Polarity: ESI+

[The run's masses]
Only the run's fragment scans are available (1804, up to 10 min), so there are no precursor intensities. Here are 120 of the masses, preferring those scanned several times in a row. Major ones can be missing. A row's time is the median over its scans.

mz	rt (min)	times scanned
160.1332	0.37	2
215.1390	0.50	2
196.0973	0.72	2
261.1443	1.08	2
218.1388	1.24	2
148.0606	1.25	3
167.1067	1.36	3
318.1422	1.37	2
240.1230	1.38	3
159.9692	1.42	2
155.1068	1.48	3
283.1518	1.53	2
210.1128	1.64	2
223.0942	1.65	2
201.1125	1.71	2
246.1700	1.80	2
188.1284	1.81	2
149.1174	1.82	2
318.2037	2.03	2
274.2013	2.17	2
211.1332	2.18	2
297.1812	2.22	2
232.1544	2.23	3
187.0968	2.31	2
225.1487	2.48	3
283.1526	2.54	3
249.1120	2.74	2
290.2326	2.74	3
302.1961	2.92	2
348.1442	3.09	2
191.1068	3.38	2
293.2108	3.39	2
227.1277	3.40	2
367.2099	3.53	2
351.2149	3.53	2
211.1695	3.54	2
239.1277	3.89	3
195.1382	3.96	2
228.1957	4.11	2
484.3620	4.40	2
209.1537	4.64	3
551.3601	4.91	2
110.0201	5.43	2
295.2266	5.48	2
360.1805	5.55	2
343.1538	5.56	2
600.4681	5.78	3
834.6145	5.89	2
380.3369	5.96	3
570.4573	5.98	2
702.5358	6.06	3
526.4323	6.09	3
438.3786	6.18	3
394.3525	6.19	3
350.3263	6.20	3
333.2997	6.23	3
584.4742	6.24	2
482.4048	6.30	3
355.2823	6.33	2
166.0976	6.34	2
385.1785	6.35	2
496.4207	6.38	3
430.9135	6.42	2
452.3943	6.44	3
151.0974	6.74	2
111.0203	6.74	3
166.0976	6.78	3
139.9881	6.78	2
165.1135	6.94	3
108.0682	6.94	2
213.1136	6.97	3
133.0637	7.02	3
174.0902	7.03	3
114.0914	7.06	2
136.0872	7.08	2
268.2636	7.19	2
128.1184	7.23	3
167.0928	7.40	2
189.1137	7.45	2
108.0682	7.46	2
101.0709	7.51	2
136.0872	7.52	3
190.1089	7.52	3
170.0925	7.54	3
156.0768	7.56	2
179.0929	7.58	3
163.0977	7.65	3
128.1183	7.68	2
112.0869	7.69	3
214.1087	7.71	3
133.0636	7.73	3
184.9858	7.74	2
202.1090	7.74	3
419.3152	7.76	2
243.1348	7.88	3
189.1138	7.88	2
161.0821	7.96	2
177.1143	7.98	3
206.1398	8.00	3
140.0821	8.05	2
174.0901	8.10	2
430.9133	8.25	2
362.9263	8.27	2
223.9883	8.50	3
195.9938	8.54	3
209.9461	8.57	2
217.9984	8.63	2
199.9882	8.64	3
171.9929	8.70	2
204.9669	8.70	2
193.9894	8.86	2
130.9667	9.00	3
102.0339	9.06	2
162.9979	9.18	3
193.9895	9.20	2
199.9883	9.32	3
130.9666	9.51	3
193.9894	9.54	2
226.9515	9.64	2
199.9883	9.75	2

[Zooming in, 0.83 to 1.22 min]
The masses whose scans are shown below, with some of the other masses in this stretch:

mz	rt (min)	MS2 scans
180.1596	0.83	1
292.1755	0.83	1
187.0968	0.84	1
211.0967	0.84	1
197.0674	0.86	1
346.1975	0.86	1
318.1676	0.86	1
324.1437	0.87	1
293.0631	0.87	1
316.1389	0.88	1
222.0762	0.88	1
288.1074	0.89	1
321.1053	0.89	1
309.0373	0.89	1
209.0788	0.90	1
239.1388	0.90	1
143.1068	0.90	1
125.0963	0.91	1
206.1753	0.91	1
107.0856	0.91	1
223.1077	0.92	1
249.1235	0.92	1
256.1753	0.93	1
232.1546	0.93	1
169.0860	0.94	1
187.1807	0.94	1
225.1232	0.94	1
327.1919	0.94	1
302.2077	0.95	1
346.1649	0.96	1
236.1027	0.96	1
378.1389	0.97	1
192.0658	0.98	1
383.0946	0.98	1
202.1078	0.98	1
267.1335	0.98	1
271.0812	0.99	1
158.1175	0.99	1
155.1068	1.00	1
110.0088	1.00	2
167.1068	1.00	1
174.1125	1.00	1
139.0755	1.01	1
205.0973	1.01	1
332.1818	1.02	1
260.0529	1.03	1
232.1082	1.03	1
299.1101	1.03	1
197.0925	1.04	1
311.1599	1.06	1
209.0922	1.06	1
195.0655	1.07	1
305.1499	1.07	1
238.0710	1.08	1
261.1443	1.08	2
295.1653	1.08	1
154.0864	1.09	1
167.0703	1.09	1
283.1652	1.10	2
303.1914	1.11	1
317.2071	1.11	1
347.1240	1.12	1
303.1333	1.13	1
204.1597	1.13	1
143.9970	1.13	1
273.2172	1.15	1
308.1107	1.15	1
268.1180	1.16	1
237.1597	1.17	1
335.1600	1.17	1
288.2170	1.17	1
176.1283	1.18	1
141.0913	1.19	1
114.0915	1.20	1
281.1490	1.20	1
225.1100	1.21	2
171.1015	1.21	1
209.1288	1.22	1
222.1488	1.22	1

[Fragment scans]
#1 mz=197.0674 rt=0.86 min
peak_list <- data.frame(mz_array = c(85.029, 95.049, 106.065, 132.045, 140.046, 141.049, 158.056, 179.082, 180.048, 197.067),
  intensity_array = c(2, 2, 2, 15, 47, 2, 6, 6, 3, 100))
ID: C7H9N4O3+; most likely C7H8N4O3 as [M+H]+. No structure assigned. Estimated probability 0.95.
Assigned peaks: 85.029 = C4H5O2+; 140.046 = C5H6N3O2+ (C2H3NO lost); 158.056 = C5H8N3O3+ (C2HN lost); 197.067 = precursor
Candidates for C7H8N4O3 [M+H]+, with the chance of each: 1,7-dimethyluric acid, Cn1c(=O)[nH]c2[nH]c(=O)n(C)c2c1=O 0.36; 1,9-dimethyluric acid, Cn1c(=O)[nH]c2c([nH]c(=O)n2C)c1=O 0.04; 1,3-dimethyluric acid, Cn1c(=O)c2[nH]c(=O)[nH]c2n(C)c1=O 0.04; something else 0.56

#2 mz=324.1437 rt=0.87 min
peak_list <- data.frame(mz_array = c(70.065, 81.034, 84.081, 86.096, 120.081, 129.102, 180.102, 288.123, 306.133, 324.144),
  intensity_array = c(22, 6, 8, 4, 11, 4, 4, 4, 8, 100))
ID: Tentative composition C16H22NO6+. Estimated probability 0.59.
Assigned peaks: 70.065 = C4H8N+; 81.034 = C5H5O+; 84.081 = C5H10N+; 86.096 = C5H12N+; 120.081 = C8H10N+; 180.102 = C10H14NO2+; 288.123 = C16H18NO4+ (2 H2O lost); 306.133 = C16H20NO5+ (H2O lost); 324.144 = precursor

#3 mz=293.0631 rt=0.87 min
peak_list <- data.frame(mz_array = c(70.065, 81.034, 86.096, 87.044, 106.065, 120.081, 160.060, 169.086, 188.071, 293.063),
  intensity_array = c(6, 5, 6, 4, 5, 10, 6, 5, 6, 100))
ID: Fragments with one fitting formula: 106.065 C7H8N+, 87.044 C4H7O2+, 86.096 C5H12N+, 81.034 C5H5O+, 70.065 C4H8N+. No confident formula. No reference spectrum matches.

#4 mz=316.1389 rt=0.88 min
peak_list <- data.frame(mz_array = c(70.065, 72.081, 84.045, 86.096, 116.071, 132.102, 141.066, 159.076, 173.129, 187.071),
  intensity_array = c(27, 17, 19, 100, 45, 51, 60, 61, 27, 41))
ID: Tentative composition C14H22NO7+. A better scan would help confirm this. Estimated probability 0.73.
Assigned peaks: 70.065 = C4H8N+; 72.081 = C4H10N+; 84.045 = C4H6NO+; 86.096 = C5H12N+; 116.071 = C5H10NO2+; 132.102 = C6H14NO2+

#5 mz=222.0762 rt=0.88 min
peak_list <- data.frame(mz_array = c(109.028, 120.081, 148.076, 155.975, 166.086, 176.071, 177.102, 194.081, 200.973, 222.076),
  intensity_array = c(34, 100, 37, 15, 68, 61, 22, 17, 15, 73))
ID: Ion formula C11H12NO4+; adduct and structure open. Estimated probability 0.99.
Assigned peaks: 109.028 = C6H5O2+; 120.081 = C8H10N+; 148.076 = C9H10NO+ (C2H2O3 lost); 166.086 = C9H12NO2+ (C2O2 lost); 176.071 = C10H10NO2+ (CH2O2 lost); 194.081 = C10H12NO3+ (CO lost); 222.076 = precursor

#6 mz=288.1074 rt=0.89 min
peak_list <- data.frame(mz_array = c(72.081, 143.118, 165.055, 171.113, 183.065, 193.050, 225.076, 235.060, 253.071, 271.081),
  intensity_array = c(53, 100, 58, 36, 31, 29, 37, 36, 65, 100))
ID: Ion formula C12H18NO7+; adduct and structure open. Estimated probability 0.99.
Assigned peaks: 165.055 = C9H9O3+; 183.065 = C9H11O4+; 193.050 = C10H9O4+; 225.076 = C11H13O5+ (CH5NO2 lost); 235.060 = C12H11O5+ (2 H2O + NH3 lost); 253.071 = C12H13O6+ (H2O + NH3 lost); 271.081 = C12H15O7+ (NH3 lost)

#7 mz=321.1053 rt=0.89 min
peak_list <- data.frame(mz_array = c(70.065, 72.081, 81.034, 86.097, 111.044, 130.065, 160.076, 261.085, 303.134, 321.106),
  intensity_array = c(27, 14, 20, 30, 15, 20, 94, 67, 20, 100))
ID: Tentative composition C13H18N2NaO6+. A better scan would help confirm this. Estimated probability 0.77.
Assigned peaks: 70.065 = C4H8N+; 72.081 = C4H10N+; 81.034 = C5H5O+; 86.097 = C5H12N+; 111.044 = C6H7O2+; 130.065 = C9H8N+; 160.076 = C10H10NO+; 261.085 = C11H14N2NaO4+ (C2H4O2 lost); 321.106 = precursor

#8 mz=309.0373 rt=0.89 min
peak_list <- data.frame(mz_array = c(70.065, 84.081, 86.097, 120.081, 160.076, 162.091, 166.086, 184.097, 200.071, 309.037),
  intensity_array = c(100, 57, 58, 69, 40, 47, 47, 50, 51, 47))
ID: Fragments with one fitting formula: 86.097 C5H12N+, 84.081 C5H10N+, 70.065 C4H8N+. No confident formula. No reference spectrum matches.

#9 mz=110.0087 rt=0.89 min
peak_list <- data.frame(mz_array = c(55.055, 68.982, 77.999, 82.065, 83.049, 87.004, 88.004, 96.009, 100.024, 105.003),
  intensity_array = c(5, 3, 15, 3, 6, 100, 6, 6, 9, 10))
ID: Probably not a sample metabolite as such: magnesium adduct ion, MgC3H4NO2+. Estimated probability 0.94.

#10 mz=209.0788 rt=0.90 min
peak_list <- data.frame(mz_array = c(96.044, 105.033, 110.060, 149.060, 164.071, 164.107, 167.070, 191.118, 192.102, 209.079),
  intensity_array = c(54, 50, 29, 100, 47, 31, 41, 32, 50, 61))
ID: No confident formula. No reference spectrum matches.

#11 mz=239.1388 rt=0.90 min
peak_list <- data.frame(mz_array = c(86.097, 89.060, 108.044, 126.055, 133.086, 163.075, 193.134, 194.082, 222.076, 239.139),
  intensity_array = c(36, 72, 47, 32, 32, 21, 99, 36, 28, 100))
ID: C12H19N2O3+; most likely C12H18N2O3 as [M+H]+. No structure assigned. Estimated probability 0.84.
Assigned peaks: 86.097 = C5H12N+; 108.044 = C6H6NO+; 126.055 = C6H8NO2+; 163.075 = C10H11O2+ (C2H8N2O lost); 193.134 = C11H17N2O+ (CH2O2 lost); 194.082 = C10H12NO3+ (C2H7N lost); 239.139 = precursor

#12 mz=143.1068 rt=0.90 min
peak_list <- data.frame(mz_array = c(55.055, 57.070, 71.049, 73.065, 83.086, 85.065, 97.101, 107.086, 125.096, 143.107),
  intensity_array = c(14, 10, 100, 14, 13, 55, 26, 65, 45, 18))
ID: Ion formula C8H15O2+; adduct and structure open. Estimated probability 1.00.
Assigned peaks: 55.055 = C4H7+ (C4H8O2 lost); 57.070 = C4H9+ (C4H6O2 lost); 71.049 = C4H7O+ (C4H8O lost); 73.065 = C4H9O+ (C4H6O lost); 83.086 = C6H11+ (C2H4O2 lost); 85.065 = C5H9O+ (C3H6O lost); 97.101 = C7H13+ (CH2O2 lost); 107.086 = C8H11+ (2 H2O lost); 125.096 = C8H13O+ (H2O lost); 143.107 = precursor

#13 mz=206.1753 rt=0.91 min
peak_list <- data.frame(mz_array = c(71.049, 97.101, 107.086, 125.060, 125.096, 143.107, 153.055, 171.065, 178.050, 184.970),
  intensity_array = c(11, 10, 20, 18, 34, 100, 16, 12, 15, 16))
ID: C10H24NO3+; most likely C10H20O3 as [M+NH4]+. No structure assigned. Estimated probability 0.95.
Assigned peaks: 71.049 = C4H7O+; 97.101 = C7H13+; 107.086 = C8H11+; 125.096 = C8H13O+; 143.107 = C8H15O2+

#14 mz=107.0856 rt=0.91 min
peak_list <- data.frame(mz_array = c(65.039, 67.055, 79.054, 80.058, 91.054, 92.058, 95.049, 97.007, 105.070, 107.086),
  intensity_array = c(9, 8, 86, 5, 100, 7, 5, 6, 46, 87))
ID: Ion formula C8H11+; adduct and structure open. Estimated probability 1.00.
Assigned peaks: 65.039 = C5H5+ (C3H6 lost); 67.055 = C5H7+ (C3H4 lost); 79.054 = C6H7+ (C2H4 lost); 91.054 = C7H7+ (CH4 lost); 107.086 = precursor
Candidates for C8H12O [M+H-H2O]+, with the chance of each: 2,5-dimethylcyclohexa-2,4-dien-1-ol, CC1=CC=C(C)C(O)C1 0.07; 1,5-dimethylcyclohexa-2,4-dien-1-ol, CC1=CC=CC(C)(O)C1 0.06; 1,4-dimethylcyclohexa-2,4-dien-1-ol, CC1=CCC(C)(O)C=C1 0.05; something else 0.82

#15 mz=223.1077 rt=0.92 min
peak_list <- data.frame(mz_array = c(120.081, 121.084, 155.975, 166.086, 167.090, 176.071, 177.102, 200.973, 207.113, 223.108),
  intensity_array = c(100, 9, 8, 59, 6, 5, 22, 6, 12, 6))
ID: Formula C11H14N2O3, ion [M+H]+. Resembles Glycyl-L-phenylalanine (NCC(=O)NC(Cc1ccccc1)C(=O)O) but not peak for peak; possibly an isomer.
Assigned peaks: 120.081 = C8H10N+; 166.086 = C9H12NO2+ (C2H3NO lost); 176.071 = C10H10NO2+ (CH5NO lost); 177.102 = C10H13N2O+ (CH2O2 lost); 223.108 = precursor

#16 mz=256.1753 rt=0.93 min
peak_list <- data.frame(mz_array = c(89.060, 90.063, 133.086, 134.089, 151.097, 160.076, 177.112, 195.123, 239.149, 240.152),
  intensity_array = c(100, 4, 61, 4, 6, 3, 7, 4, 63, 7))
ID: pentaethylene glycol, OCCOCCOCCOCCOCCO; C10H22O6, [M+NH4]+. No standard was run. Estimated probability 0.91. Likely class: Organooxygen compounds.
Assigned peaks: 89.060 = C4H9O2+ (piece *CCOCCO); 133.086 = C6H13O3+ (piece *CCOCCOCCO); 151.097 = C6H15O4+ (piece *OCCOCCOCCO); 177.112 = C8H17O4+ (piece *CCOCCOCCOCCO); 195.123 = C8H19O5+ (piece *OCCOCCOCCOCCO); 239.149 = C10H23O6+ (NH3 lost)
Candidates for C10H22O6 [M+NH4]+, with the chance of each: pentaethylene glycol, OCCOCCOCCOCCOCCO 0.91; something else 0.09

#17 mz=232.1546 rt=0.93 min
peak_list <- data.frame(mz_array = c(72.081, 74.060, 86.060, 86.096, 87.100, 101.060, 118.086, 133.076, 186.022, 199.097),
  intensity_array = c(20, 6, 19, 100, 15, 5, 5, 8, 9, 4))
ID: Ion formula C11H22NO4+; adduct and structure open. Estimated probability 1.00. Likely class: Carboxylic acids and derivatives.
Assigned peaks: 72.081 = C4H10N+; 74.060 = C3H8NO+; 86.060 = C4H8NO+; 86.096 = C5H12N+; 101.060 = C5H9O2+; 118.086 = C5H12NO2+

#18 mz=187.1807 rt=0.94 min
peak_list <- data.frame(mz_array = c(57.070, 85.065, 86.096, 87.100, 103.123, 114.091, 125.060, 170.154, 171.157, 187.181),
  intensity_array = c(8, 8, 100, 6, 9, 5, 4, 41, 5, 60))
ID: C10H23N2O+; most likely C10H22N2O as [M+H]+. No structure assigned. Estimated probability 0.97.
Assigned peaks: 57.070 = C4H9+; 85.065 = C5H9O+; 86.096 = C5H12N+; 103.123 = C5H15N2+ (C5H8O lost); 114.091 = C6H12NO+ (C4H11N lost); 170.154 = C10H20NO+ (NH3 lost); 187.181 = precursor
Candidates for C10H22N2O [M+H]+, with the chance of each: C5:0 Cadaverine, CCCCC(=O)NCCCCCN (in silico) 0.06; N-(5-aminopentyl)-3-methylbutanamide, CC(C)CC(=O)NCCCCCN (in silico) 0.05; something else 0.89

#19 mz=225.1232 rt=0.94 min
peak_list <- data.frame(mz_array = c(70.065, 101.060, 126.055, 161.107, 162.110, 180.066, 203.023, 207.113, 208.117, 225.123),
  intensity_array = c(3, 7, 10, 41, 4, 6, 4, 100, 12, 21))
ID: C11H17N2O3+; most likely C11H16N2O3 as [M+H]+. No structure assigned. Estimated probability 0.93.
Assigned peaks: 101.060 = C5H9O2+; 126.055 = C6H8NO2+ (C5H9NO lost); 161.107 = C10H13N2+ (CH2O2 + H2O lost); 180.066 = C9H10NO3+ (C2H7N lost); 207.113 = C11H15N2O2+ (H2O lost); 225.123 = precursor

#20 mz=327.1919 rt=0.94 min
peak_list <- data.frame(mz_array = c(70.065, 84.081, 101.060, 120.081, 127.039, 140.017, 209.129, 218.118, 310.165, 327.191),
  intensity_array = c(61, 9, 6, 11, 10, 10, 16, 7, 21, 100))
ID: Tentative composition C16H27N2O5+. Estimated probability 0.57.
Assigned peaks: 70.065 = C4H8N+; 84.081 = C5H10N+; 101.060 = C5H9O2+; 120.081 = C8H10N+; 127.039 = C6H7O3+; 209.129 = C11H17N2O2+; 218.118 = C13H16NO2+; 310.165 = C16H24NO5+ (NH3 lost); 327.191 = precursor

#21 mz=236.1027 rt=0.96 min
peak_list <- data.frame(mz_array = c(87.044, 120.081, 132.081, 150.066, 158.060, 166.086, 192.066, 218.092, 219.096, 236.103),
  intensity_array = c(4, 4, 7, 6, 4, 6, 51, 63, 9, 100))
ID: C11H14N3O3+; most likely C11H13N3O3 as [M+H]+. No structure assigned. Estimated probability 0.94.
Assigned peaks: 87.044 = C4H7O2+; 120.081 = C8H10N+; 132.081 = C9H10N+; 150.066 = C7H8N3O+ (C4H6O2 lost); 158.060 = C10H8NO+ (CH6N2O2 lost); 166.086 = C9H12NO2+ (C2H2N2O lost); 192.066 = C10H10NO3+ (CH4N2 lost); 218.092 = C11H12N3O2+ (H2O lost); 236.103 = precursor
Candidates for C11H13N3O3 [M+H]+, with the chance of each: 4-[(2-oxo-1,3-dihydrobenzimidazol-5-yl)amino]butanoic acid, O=C(O)CCCNc1ccc2[nH]c(=O)[nH]c2c1 0.49; something else 0.51

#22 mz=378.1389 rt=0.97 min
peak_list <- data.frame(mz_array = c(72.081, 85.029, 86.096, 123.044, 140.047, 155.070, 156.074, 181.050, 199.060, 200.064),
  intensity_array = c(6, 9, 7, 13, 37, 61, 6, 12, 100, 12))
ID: [M+NH4]+ of C15H20O10: Glucosyringic acid, COc1cc(C(=O)O)cc(OC)c1OC1OC(CO)C(O)C(O)C1O, or an isomer much like it. Estimated probability 0.92. Likely class: Tannins.
Assigned peaks: 85.029 = C4H5O2+; 123.044 = C7H7O2+; 140.047 = C7H8O3+•; 155.070 = C8H11O3+; 181.050 = C9H9O4+; 199.060 = C9H11O5+
Candidates for C15H20O10 [M+NH4]+, with the chance of each: Glucosyringic acid, COc1cc(C(=O)O)cc(OC)c1OC1OC(CO)C(O)C(O)C1O 0.39; Benzoic acid + 1O, 2MeO, O-Hex, COc1cc(C(=O)OC2OC(CO)C(O)C(O)C2O)cc(OC)c1O 0.12; something else 0.49

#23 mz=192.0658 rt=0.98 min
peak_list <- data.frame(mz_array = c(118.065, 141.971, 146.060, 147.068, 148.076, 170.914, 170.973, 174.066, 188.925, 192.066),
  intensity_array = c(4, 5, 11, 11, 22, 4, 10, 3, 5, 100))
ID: Ion formula C10H10NO3+; adduct and structure open. May be an in-source fragment. Estimated probability 0.96.
Assigned peaks: 118.065 = C8H8N+ (C2H2O3 lost); 146.060 = C9H8NO+ (CH2O2 lost); 147.068 = C9H9NO+•; 148.076 = C9H10NO+ (CO2 lost); 192.066 = precursor

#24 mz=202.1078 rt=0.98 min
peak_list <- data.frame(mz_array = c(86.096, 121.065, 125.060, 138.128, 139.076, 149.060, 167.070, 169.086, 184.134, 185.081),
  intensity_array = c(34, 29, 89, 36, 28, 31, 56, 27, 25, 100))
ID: Ion formula C9H16NO4+; adduct and structure open. Estimated probability 0.99.
Assigned peaks: 121.065 = C8H9O+; 125.060 = C7H9O2+ (C2H7NO2 lost); 139.076 = C8H11O2+ (CH5NO2 lost); 149.060 = C9H9O2+ (2 H2O + NH3 lost); 167.070 = C9H11O3+ (H2O + NH3 lost); 185.081 = C9H13O4+ (NH3 lost)

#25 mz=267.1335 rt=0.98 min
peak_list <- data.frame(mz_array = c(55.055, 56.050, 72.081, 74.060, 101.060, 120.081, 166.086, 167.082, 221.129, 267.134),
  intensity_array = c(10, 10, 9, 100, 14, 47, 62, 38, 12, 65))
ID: Formula C13H18N2O4, ion [M+H]+. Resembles H-Thr-Phe-OH (CC(O)C(N)C(=O)NC(Cc1ccccc1)C(=O)O) but not peak for peak; possibly an isomer.
Assigned peaks: 56.050 = C3H6N+; 72.081 = C4H10N+; 74.060 = C3H8NO+; 120.081 = C8H10N+; 166.086 = C9H12NO2+; 221.129 = C12H17N2O2+ (CH2O2 lost); 267.134 = precursor

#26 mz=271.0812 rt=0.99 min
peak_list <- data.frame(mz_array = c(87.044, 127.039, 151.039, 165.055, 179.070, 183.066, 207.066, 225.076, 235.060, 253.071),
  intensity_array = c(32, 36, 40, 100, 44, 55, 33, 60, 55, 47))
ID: Level 4: C12H14O7 | [M+H]+.
Assigned peaks: 87.044 = C4H7O2+; 127.039 = C6H7O3+; 151.039 = C8H7O3+; 165.055 = C9H9O3+; 179.070 = C10H11O3+ (C2H4O4 lost); 183.066 = C9H11O4+ (C3H4O3 lost); 207.066 = C11H11O4+ (CH2O2 + H2O lost); 225.076 = C11H13O5+ (CH2O2 lost); 235.060 = C12H11O5+ (2 H2O lost); 253.071 = C12H13O6+ (H2O lost)

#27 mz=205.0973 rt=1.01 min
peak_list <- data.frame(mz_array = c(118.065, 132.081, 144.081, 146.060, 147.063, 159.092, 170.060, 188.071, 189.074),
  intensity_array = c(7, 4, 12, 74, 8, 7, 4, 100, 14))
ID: [M+H]+, C11H12N2O2, C(N)(Cc1c[nH]c2ccccc12)C(=O)O, Tryptophan [level 2] The spectrum does not separate it from O=C(O)CNCc1c[nH]c2ccccc12. (Organoheterocyclic compounds > Indoles and derivatives).
Assigned peaks: 118.065 = C8H8N+ (C3H5NO2 lost); 132.081 = C9H10N+ (C2H3NO2 lost); 144.081 = C10H10N+ (CH3NO2 lost); 146.060 = C9H8NO+ (C2H5NO lost); 159.092 = C10H11N2+ (CH2O2 lost); 170.060 = C11H8NO+ (H2O + NH3 lost); 188.071 = C11H10NO2+ (NH3 lost)

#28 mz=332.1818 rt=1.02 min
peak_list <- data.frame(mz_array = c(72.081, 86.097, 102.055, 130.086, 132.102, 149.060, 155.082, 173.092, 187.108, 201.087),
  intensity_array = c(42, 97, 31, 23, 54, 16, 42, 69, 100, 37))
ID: C14H26N3O6+; most likely C14H25N3O6 as [M+H]+. No structure assigned. Estimated probability 0.97.
Assigned peaks: 72.081 = C4H10N+; 86.097 = C5H12N+; 102.055 = C4H8NO2+; 130.086 = C6H12NO2+; 132.102 = C6H14NO2+; 149.060 = C9H9O2+; 155.082 = C7H11N2O2+; 173.092 = C7H13N2O3+; 187.108 = C8H15N2O3+; 201.087 = C8H13N2O4+
Candidates for C14H25N3O6 [M+H]+, with the chance of each: Asp-Val-Val, CC(C)C(NC(=O)C(NC(=O)C(N)CC(=O)O)C(C)C)C(=O)O 0.14; something else 0.86

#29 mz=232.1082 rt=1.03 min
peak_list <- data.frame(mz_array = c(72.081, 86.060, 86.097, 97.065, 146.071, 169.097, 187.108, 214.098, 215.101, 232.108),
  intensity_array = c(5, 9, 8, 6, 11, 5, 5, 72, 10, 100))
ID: C12H14N3O2+; most likely C12H13N3O2 as [M+H]+. No structure assigned. Estimated probability 0.75.
Assigned peaks: 72.081 = C4H10N+; 86.060 = C4H8NO+; 97.065 = C6H9O+; 146.071 = C8H8N3+ (C4H6O2 lost); 214.098 = C12H12N3O+ (H2O lost); 232.108 = precursor

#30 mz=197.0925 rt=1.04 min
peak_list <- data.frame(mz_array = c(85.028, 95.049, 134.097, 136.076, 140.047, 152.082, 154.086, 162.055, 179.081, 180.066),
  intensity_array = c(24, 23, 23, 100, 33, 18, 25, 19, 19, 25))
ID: Ion formula C9H13N2O3+; adduct and structure open. Estimated probability 0.99.
Assigned peaks: 85.028 = C4H5O2+; 95.049 = C6H7O+; 136.076 = C8H10NO+ (CH3NO2 lost); 140.047 = C7H8O3+•; 154.086 = C8H12NO2+ (HNCO lost); 162.055 = C9H8NO2+ (H2O + NH3 lost); 179.081 = C9H11N2O2+ (H2O lost); 180.066 = C9H10NO3+ (NH3 lost)

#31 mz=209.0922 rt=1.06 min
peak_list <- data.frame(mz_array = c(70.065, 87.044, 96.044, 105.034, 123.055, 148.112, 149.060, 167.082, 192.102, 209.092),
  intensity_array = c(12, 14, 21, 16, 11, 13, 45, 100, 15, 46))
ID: Ion formula C10H13N2O3+; adduct and structure open. Estimated probability 0.97.
Assigned peaks: 70.065 = C4H8N+; 87.044 = C4H7O2+; 96.044 = C5H6NO+; 105.034 = C7H5O+; 123.055 = C6H7N2O+ (C4H6O2 lost); 149.060 = C9H9O2+ (CH4N2O lost); 167.082 = C8H11N2O2+ (C2H2O lost); 209.092 = precursor

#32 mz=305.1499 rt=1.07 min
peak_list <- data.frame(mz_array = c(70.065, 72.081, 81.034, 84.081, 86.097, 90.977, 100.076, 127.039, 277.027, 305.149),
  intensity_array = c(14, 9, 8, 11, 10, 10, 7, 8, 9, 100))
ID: Tentative composition C16H21N2O4+. Estimated probability 0.86.
Assigned peaks: 70.065 = C4H8N+; 72.081 = C4H10N+; 81.034 = C5H5O+; 84.081 = C5H10N+; 86.097 = C5H12N+; 100.076 = C5H10NO+; 127.039 = C6H7O3+; 305.149 = precursor

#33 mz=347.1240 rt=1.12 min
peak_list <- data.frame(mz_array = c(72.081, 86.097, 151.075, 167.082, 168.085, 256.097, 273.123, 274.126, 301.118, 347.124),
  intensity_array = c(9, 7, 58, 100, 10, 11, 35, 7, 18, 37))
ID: C17H19N2O6+; most likely C17H18N2O6 as [M+H]+. No structure assigned. Estimated probability 0.89.
Assigned peaks: 72.081 = C4H10N+; 86.097 = C5H12N+; 151.075 = C9H11O2+; 167.082 = C8H11N2O2+; 256.097 = C15H14NO3+ (C2H5NO3 lost); 273.123 = C15H17N2O3+ (C2H2O3 lost); 301.118 = C16H17N2O4+ (CH2O2 lost); 347.124 = precursor

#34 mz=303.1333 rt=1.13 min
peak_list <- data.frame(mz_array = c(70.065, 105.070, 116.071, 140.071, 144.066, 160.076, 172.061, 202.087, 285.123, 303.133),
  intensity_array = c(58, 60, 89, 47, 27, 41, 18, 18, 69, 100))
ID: C16H19N2O4+; most likely C16H18N2O4 as [M+H]+. No structure assigned. Estimated probability 0.96.
Assigned peaks: 70.065 = C4H8N+; 105.070 = C8H9+; 116.071 = C5H10NO2+; 140.071 = C7H10NO2+; 144.066 = C6H10NO3+; 160.076 = C10H10NO+; 172.061 = C7H10NO4+; 202.087 = C12H12NO2+; 285.123 = C16H17N2O3+ (H2O lost); 303.133 = precursor
Candidates for C16H18N2O4 [M+H]+, with the chance of each: COc1ccc2[nH]cc(CC(=O)N3CCCC3C(=O)O)c2c1 (in silico) 0.07; COc1cccc2[nH]cc(CC(=O)N3CCCC3C(=O)O)c12 0.04; something else 0.89

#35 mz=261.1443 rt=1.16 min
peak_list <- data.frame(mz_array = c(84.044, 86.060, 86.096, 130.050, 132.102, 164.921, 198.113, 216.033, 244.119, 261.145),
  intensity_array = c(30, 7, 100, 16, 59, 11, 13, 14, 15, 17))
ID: [M+H]+ of C11H20N2O5. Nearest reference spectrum gamma-Glutamylleucine, CC(C)CC(N=C(O)CCC(N)C(=O)O)C(=O)O; the fit is partial, so an isomer is as likely.
Assigned peaks: 84.044 = C4H6NO+; 86.060 = C4H8NO+; 86.096 = C5H12N+; 130.050 = C5H8NO3+; 132.102 = C6H14NO2+; 198.113 = C10H16NO3+ (CH5NO2 lost); 244.119 = C11H18NO5+ (NH3 lost); 261.145 = precursor

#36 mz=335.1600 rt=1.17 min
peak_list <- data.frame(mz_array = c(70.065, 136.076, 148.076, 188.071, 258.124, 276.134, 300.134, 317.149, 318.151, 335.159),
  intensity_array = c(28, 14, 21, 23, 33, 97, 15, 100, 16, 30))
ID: Tentative composition C17H23N2O5+. This ion alone may not settle the call. Estimated probability 0.55.
Assigned peaks: 70.065 = C4H8N+; 136.076 = C8H10NO+; 148.076 = C9H10NO+; 188.071 = C11H10NO2+; 317.149 = C17H21N2O4+ (H2O lost); 335.159 = precursor

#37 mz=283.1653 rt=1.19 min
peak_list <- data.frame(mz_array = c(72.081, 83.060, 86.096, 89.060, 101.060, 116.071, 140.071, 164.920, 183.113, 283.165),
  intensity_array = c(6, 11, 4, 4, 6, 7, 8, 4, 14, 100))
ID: Tentative composition C14H23N2O4+. Estimated probability 0.57.
Assigned peaks: 72.081 = C4H10N+; 83.060 = C4H7N2+; 86.096 = C5H12N+; 101.060 = C5H9O2+; 116.071 = C5H10NO2+; 140.071 = C7H10NO2+; 183.113 = C9H15N2O2+; 283.165 = precursor

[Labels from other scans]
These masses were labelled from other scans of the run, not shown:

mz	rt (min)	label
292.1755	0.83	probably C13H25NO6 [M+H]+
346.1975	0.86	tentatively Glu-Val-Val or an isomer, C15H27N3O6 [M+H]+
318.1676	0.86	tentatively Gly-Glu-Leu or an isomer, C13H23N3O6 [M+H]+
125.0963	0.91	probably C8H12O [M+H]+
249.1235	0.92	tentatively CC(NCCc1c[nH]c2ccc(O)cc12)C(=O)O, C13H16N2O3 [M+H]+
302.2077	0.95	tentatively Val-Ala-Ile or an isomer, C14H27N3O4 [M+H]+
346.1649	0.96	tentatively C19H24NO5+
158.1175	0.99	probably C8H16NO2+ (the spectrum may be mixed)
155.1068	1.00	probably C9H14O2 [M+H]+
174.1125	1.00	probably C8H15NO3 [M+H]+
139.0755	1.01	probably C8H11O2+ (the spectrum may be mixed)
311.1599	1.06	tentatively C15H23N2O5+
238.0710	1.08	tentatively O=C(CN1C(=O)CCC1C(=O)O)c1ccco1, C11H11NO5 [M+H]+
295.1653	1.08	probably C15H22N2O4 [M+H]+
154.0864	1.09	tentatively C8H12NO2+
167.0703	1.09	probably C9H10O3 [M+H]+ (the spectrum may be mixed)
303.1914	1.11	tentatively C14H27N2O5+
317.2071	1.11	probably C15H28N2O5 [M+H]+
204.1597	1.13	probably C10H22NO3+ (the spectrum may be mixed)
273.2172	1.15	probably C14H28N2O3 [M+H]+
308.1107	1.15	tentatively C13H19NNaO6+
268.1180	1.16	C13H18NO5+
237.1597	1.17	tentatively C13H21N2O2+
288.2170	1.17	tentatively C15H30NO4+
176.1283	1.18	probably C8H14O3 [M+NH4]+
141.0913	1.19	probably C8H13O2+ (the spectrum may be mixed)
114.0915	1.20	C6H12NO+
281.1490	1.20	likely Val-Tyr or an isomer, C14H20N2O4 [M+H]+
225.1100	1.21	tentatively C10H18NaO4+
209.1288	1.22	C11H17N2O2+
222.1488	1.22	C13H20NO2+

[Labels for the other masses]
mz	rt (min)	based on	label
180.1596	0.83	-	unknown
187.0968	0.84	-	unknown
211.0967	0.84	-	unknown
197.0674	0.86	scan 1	probably C7H8N4O3 [M+H]+
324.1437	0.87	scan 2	tentatively C16H22NO6+
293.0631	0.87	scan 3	unknown
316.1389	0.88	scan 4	tentatively C14H22NO7+
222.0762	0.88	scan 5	C11H12NO4+
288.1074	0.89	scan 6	C12H18NO7+
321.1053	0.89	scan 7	tentatively C13H18N2NaO6+
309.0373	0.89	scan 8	unknown
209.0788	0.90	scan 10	unknown
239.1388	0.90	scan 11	probably C12H18N2O3 [M+H]+
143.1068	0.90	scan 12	C8H15O2+
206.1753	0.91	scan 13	probably C10H20O3 [M+NH4]+
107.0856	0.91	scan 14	C8H11+
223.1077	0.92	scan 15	tentatively Glycyl-L-phenylalanine or an isomer, C11H14N2O3 [M+H]+
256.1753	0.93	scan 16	pentaethylene glycol, C10H22O6 [M+NH4]+, usually a lab contaminant
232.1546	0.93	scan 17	C11H22NO4+
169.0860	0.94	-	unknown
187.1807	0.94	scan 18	probably C10H22N2O [M+H]+
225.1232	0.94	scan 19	probably C11H16N2O3 [M+H]+
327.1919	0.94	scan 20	tentatively C16H27N2O5+
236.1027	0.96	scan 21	probably C11H13N3O3 [M+H]+
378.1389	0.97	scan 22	Glucosyringic acid or an isomer, C15H20O10 [M+NH4]+
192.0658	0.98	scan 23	C10H10NO3+
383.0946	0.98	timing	probably [M+Na]+ of the molecule that gives 378.1389 (Glucosyringic acid or an isomer)
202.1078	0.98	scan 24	C9H16NO4+
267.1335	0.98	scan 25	tentatively H-Thr-Phe-OH or an isomer, C13H18N2O4 [M+H]+
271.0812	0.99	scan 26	probably C12H14O7 [M+H]+
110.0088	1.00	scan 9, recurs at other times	probably a magnesium adduct ion (perhaps background, or a peak's tail)
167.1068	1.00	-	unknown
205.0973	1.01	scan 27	putatively Tryptophan or an isomer, C11H12N2O2 [M+H]+
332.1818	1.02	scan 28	probably C14H25N3O6 [M+H]+
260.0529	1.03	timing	probably [M+Na]+ of the molecule that gives 238.0710 (tentatively O=C(CN1C(=O)CCC1C(=O)O)c1ccco1)
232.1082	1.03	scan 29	probably C12H13N3O2 [M+H]+
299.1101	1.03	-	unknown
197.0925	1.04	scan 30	C9H13N2O3+
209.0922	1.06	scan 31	C10H13N2O3+
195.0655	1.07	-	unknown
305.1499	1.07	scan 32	tentatively C16H21N2O4+
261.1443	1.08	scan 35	tentatively gamma-Glutamylleucine or an isomer, C11H20N2O5 [M+H]+
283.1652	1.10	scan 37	tentatively C14H23N2O4+
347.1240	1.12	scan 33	probably C17H18N2O6 [M+H]+
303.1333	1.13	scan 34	probably C16H18N2O4 [M+H]+
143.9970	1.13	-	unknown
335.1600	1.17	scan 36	tentatively C17H23N2O5+
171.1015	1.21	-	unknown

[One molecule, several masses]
- At 0.97 min, 2 masses probably come from one molecule, Glucosyringic acid or an isomer (C15H20O10): 378.1389 [M+NH4]+ and 383.0946 [M+Na]+.
- At 1.08 min, 2 masses probably come from one molecule, tentatively O=C(CN1C(=O)CCC1C(=O)O)c1ccco1 (C11H11NO5): 238.0710 [M+H]+ and 260.0529 [M+Na]+.